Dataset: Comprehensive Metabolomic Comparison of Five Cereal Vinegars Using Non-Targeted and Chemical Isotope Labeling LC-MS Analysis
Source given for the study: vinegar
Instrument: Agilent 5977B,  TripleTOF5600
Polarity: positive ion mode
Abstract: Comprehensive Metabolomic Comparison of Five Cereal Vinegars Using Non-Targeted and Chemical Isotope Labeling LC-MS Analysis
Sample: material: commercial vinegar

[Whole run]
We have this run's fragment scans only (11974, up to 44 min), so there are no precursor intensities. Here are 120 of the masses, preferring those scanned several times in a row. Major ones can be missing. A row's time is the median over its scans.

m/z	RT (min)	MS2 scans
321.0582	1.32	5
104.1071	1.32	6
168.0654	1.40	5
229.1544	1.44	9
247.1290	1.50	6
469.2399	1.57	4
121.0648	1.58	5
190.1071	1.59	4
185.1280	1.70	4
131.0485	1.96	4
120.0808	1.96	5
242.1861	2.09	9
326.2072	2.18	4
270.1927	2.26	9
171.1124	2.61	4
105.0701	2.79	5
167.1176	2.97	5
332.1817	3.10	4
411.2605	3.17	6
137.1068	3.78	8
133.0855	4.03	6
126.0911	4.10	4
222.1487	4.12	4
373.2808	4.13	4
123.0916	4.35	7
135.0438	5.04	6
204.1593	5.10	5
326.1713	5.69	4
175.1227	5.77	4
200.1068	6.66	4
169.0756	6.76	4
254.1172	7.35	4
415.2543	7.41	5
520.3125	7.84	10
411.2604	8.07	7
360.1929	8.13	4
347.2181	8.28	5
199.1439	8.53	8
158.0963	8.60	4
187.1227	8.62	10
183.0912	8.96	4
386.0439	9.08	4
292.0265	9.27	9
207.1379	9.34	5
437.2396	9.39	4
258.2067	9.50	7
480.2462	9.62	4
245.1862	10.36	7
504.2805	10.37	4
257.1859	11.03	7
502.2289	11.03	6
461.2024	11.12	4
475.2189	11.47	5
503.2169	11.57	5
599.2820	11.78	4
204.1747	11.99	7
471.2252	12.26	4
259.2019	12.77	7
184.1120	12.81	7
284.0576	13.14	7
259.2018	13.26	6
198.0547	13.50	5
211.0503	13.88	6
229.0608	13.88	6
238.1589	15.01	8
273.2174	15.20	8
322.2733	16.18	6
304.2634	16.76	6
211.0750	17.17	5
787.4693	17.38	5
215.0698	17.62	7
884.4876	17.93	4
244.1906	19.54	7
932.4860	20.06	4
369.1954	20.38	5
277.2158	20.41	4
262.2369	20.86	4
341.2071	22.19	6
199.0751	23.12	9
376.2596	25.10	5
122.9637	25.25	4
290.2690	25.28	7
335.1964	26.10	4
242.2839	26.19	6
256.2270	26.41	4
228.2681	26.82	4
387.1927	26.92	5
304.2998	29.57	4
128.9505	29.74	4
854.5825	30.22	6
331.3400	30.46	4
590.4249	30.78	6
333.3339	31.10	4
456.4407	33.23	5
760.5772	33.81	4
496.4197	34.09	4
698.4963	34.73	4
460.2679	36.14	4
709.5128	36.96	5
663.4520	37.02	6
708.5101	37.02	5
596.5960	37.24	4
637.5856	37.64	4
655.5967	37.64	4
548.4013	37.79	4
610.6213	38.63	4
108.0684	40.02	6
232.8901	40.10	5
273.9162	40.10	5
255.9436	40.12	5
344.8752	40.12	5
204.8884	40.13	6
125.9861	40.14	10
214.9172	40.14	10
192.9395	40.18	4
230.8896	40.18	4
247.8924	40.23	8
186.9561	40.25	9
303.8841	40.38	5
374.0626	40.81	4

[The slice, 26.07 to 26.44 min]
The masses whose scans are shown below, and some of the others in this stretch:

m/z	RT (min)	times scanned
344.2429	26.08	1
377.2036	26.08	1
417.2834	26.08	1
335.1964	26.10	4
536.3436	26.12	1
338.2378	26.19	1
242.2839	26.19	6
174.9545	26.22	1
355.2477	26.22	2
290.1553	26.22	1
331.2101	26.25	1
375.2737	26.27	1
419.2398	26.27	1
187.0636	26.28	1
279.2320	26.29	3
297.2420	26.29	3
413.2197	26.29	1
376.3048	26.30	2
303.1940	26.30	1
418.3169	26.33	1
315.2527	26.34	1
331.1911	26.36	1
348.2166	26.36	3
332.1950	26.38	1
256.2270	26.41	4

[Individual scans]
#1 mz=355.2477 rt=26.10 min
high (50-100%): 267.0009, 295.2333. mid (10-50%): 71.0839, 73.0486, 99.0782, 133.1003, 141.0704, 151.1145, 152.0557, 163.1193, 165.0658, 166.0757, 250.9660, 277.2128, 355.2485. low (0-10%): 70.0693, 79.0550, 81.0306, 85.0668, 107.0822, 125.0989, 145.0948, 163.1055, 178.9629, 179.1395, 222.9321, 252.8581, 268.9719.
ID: Best ion formula, uncertain: C20H35O5+. Some main peaks are unassigned, so the spectrum may be mixed.

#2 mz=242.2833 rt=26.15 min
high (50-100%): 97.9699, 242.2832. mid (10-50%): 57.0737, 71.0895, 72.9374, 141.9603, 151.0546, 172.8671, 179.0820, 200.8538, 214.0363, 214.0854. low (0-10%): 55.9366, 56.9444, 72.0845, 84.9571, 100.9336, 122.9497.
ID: Ion formula C16H36N+; adduct and structure open. Some main peaks are unassigned, so the spectrum may be mixed.

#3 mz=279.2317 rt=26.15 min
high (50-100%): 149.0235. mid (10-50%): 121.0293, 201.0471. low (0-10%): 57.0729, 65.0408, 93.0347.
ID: Best ion formula, uncertain: C18H31O2+. The call may need more than this one scan. Some main peaks are unassigned, so the spectrum may be mixed.

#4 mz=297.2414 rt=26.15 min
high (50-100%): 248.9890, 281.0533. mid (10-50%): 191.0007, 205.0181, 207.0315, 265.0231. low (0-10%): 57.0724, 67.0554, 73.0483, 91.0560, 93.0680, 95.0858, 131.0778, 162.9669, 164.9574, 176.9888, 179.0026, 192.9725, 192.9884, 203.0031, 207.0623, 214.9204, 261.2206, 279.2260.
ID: Likely siloxane background ion. Confidence 0.95.

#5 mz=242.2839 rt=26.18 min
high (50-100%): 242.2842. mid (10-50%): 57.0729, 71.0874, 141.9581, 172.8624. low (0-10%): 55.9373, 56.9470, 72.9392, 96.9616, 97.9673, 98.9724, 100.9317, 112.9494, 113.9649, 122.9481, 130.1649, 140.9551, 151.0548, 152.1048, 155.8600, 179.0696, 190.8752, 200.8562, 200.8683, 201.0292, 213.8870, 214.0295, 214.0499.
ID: Ion formula C16H36N+; adduct and structure open.

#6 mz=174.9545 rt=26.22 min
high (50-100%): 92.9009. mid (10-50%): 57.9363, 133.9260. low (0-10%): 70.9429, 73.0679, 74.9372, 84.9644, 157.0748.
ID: Likely inorganic or metal-containing ion. Confidence 0.80.

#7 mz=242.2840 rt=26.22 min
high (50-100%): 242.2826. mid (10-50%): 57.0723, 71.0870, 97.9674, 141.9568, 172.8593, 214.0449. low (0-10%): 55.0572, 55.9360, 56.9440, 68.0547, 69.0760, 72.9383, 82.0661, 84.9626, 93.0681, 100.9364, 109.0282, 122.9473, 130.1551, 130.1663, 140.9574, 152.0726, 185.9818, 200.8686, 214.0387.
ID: Ion formula C16H36N+; adduct and structure open.

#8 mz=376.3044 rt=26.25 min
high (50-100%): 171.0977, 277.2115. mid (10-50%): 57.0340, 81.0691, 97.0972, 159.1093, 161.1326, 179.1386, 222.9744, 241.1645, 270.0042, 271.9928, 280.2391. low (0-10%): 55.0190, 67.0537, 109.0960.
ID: Small ions: 161.1326 C12H17+, 67.0537 C5H7+, 57.0340 C3H5O+, 55.0190 C3H3O+. Formula: undetermined. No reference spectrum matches.

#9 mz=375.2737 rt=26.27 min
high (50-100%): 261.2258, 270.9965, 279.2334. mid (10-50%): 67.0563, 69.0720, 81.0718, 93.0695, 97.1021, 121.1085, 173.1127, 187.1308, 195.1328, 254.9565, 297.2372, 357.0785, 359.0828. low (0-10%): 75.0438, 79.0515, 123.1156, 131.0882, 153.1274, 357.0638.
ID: Small ions: 97.1021 C7H13+, 93.0695 C7H9+, 75.0438 C3H7O2+. Formula: undetermined. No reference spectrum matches.

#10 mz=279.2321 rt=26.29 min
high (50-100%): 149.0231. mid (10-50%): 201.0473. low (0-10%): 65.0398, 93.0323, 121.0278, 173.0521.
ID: Best ion formula, uncertain: C18H31O2+. The call may need more than this one scan. Some main peaks are unassigned, so the spectrum may be mixed.

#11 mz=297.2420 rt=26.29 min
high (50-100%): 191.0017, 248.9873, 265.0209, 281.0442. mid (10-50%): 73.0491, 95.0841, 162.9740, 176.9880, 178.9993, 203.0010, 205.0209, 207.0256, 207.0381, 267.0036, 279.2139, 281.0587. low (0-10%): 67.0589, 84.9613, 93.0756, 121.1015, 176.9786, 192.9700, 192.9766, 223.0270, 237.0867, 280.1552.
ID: Likely siloxane background ion. This scan alone may not settle the call. Confidence 0.93.

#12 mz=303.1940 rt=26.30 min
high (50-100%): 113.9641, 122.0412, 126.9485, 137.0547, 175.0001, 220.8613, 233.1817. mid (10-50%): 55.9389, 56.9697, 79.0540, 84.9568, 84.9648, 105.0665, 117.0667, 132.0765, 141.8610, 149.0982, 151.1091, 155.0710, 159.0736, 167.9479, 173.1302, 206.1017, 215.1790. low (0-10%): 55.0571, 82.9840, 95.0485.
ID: Small ions: 155.0710 C8H11O3+, 79.0540 C6H7+. Formula: undetermined. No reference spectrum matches.

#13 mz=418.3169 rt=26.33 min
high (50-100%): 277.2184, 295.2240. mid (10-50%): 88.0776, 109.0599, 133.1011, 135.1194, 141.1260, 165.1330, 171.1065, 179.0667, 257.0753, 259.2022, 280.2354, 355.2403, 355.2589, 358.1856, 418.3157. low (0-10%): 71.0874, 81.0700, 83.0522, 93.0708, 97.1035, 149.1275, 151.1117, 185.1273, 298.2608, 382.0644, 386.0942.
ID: Small ions: 133.1011 C10H13+, 93.0708 C7H9+, 81.0700 C6H9+. Formula: undetermined. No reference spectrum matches.

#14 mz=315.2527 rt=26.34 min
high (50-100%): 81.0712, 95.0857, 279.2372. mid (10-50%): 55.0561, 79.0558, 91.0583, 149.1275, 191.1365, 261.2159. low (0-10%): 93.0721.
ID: Ion formula C18H35O4+; adduct and structure open.

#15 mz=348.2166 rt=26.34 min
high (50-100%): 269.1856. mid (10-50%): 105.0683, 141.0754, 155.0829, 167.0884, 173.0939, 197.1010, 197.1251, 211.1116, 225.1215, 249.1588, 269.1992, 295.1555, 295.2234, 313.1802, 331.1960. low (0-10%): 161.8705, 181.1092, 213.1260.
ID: Best ion formula, uncertain: C20H30NO4+. Some main peaks are unassigned, so the spectrum may be mixed.

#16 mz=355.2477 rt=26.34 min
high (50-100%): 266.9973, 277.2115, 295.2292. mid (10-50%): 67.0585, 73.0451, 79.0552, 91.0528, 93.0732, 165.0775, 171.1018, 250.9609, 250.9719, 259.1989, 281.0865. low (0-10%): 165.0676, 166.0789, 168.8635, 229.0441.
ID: Best ion formula, uncertain: C20H35O5+. Some main peaks are unassigned, so the spectrum may be mixed.

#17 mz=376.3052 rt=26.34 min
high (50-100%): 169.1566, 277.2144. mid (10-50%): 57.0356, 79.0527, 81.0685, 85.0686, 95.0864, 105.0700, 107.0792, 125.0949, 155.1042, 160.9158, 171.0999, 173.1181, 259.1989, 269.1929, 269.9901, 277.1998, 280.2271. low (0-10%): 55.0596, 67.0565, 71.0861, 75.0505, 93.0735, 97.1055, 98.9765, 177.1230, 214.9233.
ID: Best ion formula, uncertain: C20H42NO5+.

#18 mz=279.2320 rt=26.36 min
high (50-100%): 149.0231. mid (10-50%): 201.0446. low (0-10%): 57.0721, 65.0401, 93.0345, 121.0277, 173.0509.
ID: Best ion formula, uncertain: C18H31O2+. The call may need more than this one scan. Some main peaks are unassigned, so the spectrum may be mixed.

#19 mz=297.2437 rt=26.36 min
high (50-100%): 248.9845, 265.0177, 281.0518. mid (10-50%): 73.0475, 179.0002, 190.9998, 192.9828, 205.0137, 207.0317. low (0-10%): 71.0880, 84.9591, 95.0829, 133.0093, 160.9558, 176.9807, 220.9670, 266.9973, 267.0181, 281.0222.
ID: Likely siloxane background ion. Confidence 0.95.

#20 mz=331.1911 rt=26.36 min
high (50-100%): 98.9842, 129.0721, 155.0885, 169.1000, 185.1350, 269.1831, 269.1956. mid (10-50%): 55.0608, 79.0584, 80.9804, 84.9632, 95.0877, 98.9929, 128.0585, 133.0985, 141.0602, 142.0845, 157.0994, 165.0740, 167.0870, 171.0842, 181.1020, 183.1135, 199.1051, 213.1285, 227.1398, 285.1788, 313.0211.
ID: Best ion formula, uncertain: C20H27O4+. This ion alone may not settle the call. Some main peaks are unassigned, so the spectrum may be mixed.

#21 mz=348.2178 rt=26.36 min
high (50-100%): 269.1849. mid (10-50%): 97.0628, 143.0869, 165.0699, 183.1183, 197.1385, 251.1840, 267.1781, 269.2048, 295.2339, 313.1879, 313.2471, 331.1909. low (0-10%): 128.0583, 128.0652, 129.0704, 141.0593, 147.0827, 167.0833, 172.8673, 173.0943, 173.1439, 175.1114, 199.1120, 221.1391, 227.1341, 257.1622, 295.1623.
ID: Best ion formula, uncertain: C20H30NO4+. Some main peaks are unassigned, so the spectrum may be mixed.

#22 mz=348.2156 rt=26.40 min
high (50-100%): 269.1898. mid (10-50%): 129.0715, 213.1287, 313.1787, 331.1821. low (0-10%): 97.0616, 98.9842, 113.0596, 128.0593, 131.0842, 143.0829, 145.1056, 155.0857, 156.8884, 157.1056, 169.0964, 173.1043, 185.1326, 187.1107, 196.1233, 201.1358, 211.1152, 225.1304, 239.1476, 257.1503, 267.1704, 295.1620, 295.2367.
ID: Ion formula C20H30NO4+; adduct and structure open. Confidence 0.95.
Peak formulas, by exact mass: m/z 313.1787 C20H25O3+ loss of H2O + NH3; m/z 269.1898 C19H25O+ loss of CH5NO3; m/z 213.1287 C15H17O+; m/z 187.1107 C13H15O+; m/z 185.1326 C14H17+; m/z 155.0857 C12H11+; m/z 113.0596 C6H9O2+

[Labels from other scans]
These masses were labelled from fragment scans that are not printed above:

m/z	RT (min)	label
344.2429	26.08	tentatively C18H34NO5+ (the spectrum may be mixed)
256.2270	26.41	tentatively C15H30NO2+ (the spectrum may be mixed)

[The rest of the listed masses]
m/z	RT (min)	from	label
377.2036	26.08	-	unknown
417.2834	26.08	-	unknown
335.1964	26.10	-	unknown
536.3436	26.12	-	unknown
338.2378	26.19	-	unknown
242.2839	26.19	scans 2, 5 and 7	probably C16H36N+ (the spectrum may be mixed)
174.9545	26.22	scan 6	probably an inorganic or metal-containing ion
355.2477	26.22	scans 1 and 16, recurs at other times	tentatively C20H35O5+ (the spectrum may be mixed) (perhaps background, or a peak's tail)
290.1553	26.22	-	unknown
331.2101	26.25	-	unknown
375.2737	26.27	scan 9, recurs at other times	unknown (perhaps background, or a peak's tail)
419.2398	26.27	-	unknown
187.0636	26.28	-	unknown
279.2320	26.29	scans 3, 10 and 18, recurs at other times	tentatively C18H31O2+ (the spectrum may be mixed) (perhaps background, or a peak's tail)
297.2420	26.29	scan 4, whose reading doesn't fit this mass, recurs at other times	unknown (perhaps background, or a peak's tail)
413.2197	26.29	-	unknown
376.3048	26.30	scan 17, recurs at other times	tentatively C20H42NO5+ (perhaps background, or a peak's tail)
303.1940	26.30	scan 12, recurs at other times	unknown (perhaps background, or a peak's tail)
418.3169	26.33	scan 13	unknown
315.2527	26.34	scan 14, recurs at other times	probably C18H35O4+ (perhaps background, or a peak's tail)
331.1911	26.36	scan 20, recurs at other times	tentatively C20H27O4+ (the spectrum may be mixed) (perhaps background, or a peak's tail)
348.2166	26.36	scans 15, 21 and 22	tentatively C20H30NO4+ (the spectrum may be mixed)
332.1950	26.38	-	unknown